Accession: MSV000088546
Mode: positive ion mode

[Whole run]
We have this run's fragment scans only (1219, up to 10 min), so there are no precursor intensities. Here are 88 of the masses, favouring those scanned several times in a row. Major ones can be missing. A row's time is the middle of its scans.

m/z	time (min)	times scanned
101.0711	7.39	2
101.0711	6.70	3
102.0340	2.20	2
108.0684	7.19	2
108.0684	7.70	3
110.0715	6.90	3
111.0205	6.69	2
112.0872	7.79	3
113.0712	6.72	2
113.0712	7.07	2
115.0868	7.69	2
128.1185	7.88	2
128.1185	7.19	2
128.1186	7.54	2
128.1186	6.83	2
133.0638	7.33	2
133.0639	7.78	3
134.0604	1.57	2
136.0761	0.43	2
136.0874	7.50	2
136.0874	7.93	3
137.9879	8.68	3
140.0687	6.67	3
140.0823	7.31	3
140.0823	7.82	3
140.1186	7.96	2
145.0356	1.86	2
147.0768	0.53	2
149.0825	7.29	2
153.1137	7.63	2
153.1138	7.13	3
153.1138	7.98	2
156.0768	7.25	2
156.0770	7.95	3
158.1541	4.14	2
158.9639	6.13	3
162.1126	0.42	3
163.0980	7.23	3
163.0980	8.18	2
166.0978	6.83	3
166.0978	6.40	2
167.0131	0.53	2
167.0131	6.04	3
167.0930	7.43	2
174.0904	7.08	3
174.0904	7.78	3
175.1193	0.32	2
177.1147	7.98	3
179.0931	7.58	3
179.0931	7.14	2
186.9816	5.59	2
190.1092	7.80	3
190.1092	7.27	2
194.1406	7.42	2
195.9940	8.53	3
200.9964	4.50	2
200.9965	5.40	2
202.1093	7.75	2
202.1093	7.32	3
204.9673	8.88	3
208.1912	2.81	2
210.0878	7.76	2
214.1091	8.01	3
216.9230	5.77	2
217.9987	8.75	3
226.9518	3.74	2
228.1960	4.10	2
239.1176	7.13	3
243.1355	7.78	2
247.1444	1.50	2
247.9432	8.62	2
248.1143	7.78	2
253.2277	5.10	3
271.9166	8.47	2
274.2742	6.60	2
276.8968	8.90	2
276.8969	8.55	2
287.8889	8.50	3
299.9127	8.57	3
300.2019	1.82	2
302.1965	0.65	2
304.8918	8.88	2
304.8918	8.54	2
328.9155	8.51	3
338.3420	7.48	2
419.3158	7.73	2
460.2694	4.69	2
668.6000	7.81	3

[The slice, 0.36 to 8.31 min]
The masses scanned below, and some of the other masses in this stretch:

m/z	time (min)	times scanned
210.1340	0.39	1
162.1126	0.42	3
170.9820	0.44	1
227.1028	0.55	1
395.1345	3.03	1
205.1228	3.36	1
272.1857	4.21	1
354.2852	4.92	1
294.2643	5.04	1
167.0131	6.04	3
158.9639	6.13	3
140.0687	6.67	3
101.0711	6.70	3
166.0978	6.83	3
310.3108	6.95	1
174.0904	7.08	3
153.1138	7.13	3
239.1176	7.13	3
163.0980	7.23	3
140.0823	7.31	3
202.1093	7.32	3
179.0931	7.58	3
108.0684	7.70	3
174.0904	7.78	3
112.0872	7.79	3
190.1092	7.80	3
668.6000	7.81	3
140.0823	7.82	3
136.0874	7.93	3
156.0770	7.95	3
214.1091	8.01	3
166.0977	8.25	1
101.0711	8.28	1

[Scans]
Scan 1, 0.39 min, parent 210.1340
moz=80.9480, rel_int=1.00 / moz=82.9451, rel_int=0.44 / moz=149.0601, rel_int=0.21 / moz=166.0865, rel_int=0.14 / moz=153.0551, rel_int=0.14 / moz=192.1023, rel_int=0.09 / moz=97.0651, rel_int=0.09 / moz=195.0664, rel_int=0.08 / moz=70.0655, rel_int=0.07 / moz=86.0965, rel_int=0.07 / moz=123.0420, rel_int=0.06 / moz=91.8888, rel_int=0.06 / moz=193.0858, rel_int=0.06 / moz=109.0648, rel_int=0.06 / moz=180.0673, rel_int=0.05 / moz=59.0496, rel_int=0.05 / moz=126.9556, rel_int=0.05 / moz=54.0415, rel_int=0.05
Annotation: Fragments with one fitting formula: 86.0965 C5H12N+, 59.0496 C3H7O+.

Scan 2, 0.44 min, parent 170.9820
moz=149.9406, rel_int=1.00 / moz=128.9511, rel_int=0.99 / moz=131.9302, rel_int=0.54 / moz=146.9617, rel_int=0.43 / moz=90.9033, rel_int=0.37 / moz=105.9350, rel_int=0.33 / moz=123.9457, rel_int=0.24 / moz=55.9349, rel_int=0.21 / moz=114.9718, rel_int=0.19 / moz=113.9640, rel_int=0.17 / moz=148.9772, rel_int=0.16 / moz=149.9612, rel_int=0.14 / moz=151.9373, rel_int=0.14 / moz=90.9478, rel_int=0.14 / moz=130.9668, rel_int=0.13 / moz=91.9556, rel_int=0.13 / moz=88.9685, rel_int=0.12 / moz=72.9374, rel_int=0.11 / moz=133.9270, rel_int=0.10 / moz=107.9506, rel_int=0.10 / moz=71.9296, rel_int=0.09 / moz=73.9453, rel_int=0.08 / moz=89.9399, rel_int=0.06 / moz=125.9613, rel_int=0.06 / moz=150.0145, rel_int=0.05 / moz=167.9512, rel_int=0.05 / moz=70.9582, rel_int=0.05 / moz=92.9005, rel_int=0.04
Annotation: Likely inorganic or metal-containing ion. Confidence 0.80.

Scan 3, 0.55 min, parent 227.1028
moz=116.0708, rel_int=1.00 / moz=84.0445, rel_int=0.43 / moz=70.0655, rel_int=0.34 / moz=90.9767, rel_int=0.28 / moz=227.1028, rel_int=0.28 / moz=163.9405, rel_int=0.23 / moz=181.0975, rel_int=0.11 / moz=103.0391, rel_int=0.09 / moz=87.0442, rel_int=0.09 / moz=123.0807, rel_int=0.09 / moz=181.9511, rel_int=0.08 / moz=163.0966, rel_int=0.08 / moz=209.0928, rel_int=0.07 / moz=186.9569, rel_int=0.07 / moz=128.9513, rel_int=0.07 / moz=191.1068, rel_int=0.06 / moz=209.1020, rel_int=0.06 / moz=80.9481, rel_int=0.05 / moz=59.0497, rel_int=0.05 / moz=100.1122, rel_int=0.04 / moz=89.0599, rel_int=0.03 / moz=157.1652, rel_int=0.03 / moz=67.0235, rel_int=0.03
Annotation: Tentatively PyroGlu-Pro, O=C1CCC(C(=O)N2CCCC2C(=O)O)N1 or a related isomer (C10H14N2O4, [M+H]+). Confidence 0.52. Class: Carboxylic acids and derivatives.
Chance of each structure:
- PyroGlu-Pro, O=C1CCC(C(=O)N2CCCC2C(=O)O)N1 as [M+H]+: 0.14
- CC1=NC(C(=O)N2CCCC2C(=O)O)CO1 as [M+H]+: 0.05
- Glu-Pro, NC(CCC(=O)O)C(=O)N1CCCC1C(=O)O as [M+H-H2O]+: 0.05
- not listed: 0.76
Peak assignments:
- 59.0497: C3H7O+
- 70.0655: C4H8N+
- 84.0445: C4H6NO+
- 87.0442: C4H7O2+
- 103.0391: C4H7O3+
- 116.0708: C5H10NO2+
- 123.0807: C8H11O+
- 181.0975: C9H13N2O2+
- 209.0928: C10H13N2O3+
- 227.1028: C10H15N2O4+ precursor

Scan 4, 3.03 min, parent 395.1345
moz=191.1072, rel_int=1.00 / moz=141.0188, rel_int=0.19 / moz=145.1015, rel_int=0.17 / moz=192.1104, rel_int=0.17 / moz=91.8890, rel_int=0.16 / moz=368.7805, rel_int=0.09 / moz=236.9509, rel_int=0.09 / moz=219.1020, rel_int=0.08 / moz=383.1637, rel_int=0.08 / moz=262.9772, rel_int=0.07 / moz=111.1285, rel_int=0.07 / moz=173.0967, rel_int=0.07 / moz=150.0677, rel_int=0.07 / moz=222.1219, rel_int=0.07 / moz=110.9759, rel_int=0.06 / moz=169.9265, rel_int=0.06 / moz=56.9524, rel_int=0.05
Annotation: Fragments with one fitting formula: 145.1015 C11H13+, 141.0188 C6H5O4+.

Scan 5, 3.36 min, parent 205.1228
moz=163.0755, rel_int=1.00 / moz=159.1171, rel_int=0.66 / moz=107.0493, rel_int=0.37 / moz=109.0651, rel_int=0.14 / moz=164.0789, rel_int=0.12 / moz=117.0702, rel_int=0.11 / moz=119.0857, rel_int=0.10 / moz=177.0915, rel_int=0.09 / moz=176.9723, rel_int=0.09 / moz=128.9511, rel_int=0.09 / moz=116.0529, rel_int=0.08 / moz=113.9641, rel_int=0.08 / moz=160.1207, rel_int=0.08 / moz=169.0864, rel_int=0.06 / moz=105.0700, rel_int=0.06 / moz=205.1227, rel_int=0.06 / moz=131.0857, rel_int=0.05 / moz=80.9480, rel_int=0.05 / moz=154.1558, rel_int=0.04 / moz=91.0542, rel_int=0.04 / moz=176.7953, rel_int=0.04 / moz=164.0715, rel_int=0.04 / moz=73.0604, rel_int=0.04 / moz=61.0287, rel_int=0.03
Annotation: Likely 2-Hydroxyibuprofen, CC(C(=O)O)c1ccc(CC(C)(C)O)cc1 (C13H18O3, [M+H-H2O]+). Confidence 0.90. Class: Phenylpropanoic acids.
Chance of each structure for C13H18O3 [M+H-H2O]+:
- 2-Hydroxyibuprofen, CC(C(=O)O)c1ccc(CC(C)(C)O)cc1: 0.90
- 1-Hydroxyibuprofen, CC(C(=O)O)c1ccc(C(O)C(C)C)cc1: 0.03
- not listed: 0.07
Peak assignments:
- 91.0542: C7H7+ benzyl/tropylium
- 105.0700: C8H9+
- 107.0493: C7H7O+
- 109.0651: C7H9O+
- 117.0702: C9H9+
- 119.0857: C9H11+
- 131.0857: C10H11+
- 159.1171: C12H15+
- 163.0755: C10H11O2+
- 177.0915: C11H13O2+
- 205.1227: C13H17O2+ precursor

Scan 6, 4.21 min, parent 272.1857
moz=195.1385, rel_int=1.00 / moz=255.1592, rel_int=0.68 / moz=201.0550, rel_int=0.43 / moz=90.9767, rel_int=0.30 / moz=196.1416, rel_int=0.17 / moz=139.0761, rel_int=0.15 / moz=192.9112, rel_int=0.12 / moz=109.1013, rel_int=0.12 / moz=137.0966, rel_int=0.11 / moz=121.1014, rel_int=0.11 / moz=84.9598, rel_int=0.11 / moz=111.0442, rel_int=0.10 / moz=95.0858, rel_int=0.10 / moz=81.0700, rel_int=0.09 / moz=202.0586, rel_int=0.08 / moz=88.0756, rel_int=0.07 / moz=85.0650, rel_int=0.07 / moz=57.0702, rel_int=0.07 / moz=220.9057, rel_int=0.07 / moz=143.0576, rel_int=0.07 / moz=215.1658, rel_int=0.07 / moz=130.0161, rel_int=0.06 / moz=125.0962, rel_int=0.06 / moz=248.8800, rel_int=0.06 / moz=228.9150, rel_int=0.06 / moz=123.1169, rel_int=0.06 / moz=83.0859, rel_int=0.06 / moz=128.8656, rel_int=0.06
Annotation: Tentative composition C14H26NO4+. Confidence 0.85.
Peak assignments:
- 57.0702: C4H9+
- 81.0700: C6H9+
- 83.0859: C6H11+
- 85.0650: C5H9O+
- 95.0858: C7H11+
- 109.1013: C8H13+
- 111.0442: C6H7O2+
- 121.1014: C9H13+
- 123.1169: C9H15+
- 125.0962: C8H13O+
- 137.0966: C9H13O+
- 139.0761: C8H11O2+
- 195.1385: C12H19O2+
- 255.1592: C14H23O4+

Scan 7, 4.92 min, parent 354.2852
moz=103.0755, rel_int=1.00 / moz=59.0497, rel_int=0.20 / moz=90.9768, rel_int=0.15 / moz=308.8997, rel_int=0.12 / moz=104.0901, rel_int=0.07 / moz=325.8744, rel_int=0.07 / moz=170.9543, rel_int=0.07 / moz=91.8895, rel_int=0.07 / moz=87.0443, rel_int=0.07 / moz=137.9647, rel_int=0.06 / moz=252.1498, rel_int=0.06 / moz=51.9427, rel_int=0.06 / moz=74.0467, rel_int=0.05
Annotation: C17H40NO6+; most likely C17H36O6 as [M+NH4]+. No structure assigned. Confidence 0.82. Class: Organooxygen compounds.
Chance of each structure for C17H36O6 [M+NH4]+:
- CCCCCCOCCOCCOCCOCCOCCOC: 0.15
- not listed: 0.85
Peak assignments:
- 59.0497: C3H7O+
- 87.0443: C4H7O2+
- 103.0755: C5H11O2+

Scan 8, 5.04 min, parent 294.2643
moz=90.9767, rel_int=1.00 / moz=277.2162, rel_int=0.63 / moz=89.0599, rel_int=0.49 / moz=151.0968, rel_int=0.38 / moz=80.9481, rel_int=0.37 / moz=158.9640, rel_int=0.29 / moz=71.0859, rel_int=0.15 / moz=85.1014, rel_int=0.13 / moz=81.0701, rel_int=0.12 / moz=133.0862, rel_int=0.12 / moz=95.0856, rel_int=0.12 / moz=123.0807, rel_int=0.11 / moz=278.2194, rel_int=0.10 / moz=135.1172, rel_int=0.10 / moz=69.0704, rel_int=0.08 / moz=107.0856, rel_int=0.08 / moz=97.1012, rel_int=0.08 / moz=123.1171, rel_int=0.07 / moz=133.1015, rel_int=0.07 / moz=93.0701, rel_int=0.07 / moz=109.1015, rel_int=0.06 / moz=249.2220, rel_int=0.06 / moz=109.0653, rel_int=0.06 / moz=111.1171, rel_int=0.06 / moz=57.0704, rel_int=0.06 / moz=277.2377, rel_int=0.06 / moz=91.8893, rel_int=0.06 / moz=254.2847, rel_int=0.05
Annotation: C15H36NO4+; most likely C15H32O4 as [M+NH4]+. No structure assigned. Much of the strong signal is not assigned to this ion.

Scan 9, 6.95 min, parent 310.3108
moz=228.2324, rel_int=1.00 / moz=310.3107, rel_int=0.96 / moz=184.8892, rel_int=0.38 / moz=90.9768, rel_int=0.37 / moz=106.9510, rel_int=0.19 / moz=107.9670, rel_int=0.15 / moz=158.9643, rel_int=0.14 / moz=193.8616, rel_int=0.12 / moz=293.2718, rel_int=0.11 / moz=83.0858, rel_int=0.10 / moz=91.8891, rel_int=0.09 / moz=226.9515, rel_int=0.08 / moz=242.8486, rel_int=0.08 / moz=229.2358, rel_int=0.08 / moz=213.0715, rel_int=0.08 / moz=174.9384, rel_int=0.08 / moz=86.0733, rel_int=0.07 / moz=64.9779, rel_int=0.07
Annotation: Tentatively N-cyclohexyltetradecanamide, CCCCCCCCCCCCCC(=O)NC1CCCCC1 or a related isomer (C20H39NO, [M+H]+).

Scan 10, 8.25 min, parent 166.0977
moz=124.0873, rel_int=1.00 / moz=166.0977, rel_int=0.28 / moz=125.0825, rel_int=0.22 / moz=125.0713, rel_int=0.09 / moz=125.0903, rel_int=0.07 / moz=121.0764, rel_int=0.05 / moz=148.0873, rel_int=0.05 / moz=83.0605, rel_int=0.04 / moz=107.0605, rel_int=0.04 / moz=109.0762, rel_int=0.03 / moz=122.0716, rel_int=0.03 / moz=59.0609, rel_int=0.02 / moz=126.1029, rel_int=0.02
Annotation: C8H12N3O+; most likely C8H11N3O as [M+H]+. No structure assigned. Confidence 0.90.
Chance of each structure for C8H11N3O [M+H]+:
- N-(2,5-dimethylpyrimidin-4-yl)acetamide, CC(=O)Nc1nc(C)ncc1C (in silico): 0.09
- CC(=O)Nc1cnc(C)nc1C (in silico): 0.04
- CC(=O)Nc1nc(C)cnc1C (in silico): 0.04
- not listed: 0.83
Peak assignments:
- 83.0605: C4H7N2+
- 107.0605: C6H7N2+
- 121.0764: C7H9N2+
- 124.0873: C6H10N3+
- 125.0713: C6H9N2O+
- 148.0873: C8H10N3+
- 166.0977: C8H12N3O+ precursor

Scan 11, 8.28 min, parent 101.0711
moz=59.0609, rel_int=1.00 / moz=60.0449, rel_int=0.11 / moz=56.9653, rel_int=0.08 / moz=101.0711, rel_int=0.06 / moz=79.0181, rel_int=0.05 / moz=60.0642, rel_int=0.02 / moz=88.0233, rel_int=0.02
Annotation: C4H9N2O+; most likely C4H8N2O as [M+H]+. No structure assigned. Confidence 0.79.
Chance of each structure for C4H8N2O [M+H]+:
- N-(1-aminoethenyl)acetamide, C=C(N)NC(C)=O: 0.19
- N-(methyliminomethyl)acetamide, CN=CNC(C)=O: 0.07
- not listed: 0.74
Peak assignments:
- 59.0609: C2H7N2+
- 60.0449: C2H6NO+
- 101.0711: C4H9N2O+ precursor

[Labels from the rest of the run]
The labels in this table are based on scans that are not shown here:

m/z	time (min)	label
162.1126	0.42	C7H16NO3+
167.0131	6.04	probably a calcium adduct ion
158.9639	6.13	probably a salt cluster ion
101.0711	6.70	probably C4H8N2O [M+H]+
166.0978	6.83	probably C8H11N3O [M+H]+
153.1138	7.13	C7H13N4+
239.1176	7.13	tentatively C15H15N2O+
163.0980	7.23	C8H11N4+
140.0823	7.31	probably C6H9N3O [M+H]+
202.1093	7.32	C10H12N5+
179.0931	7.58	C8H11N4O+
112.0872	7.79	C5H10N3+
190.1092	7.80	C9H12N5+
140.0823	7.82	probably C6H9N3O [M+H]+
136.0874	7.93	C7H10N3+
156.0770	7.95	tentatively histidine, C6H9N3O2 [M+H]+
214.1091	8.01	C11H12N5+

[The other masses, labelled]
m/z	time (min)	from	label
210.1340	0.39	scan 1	unknown
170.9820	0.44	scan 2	probably an inorganic or metal-containing ion
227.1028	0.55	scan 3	tentatively PyroGlu-Pro or an isomer, C10H14N2O4 [M+H]+
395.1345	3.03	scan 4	unknown
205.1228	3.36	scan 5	likely 2-Hydroxyibuprofen, C13H18O3 [M+H-H2O]+
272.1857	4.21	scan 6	tentatively C14H26NO4+
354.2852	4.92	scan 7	probably C17H36O6 [M+NH4]+
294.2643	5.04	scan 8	probably C15H32O4 [M+NH4]+ (the spectrum may be mixed)
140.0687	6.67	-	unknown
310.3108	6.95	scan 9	tentatively N-cyclohexyltetradecanamide or an isomer, C20H39NO [M+H]+, usually a lab contaminant
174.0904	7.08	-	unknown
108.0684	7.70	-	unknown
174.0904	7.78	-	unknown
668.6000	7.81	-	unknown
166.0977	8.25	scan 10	probably C8H11N3O [M+H]+
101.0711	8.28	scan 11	probably C4H8N2O [M+H]+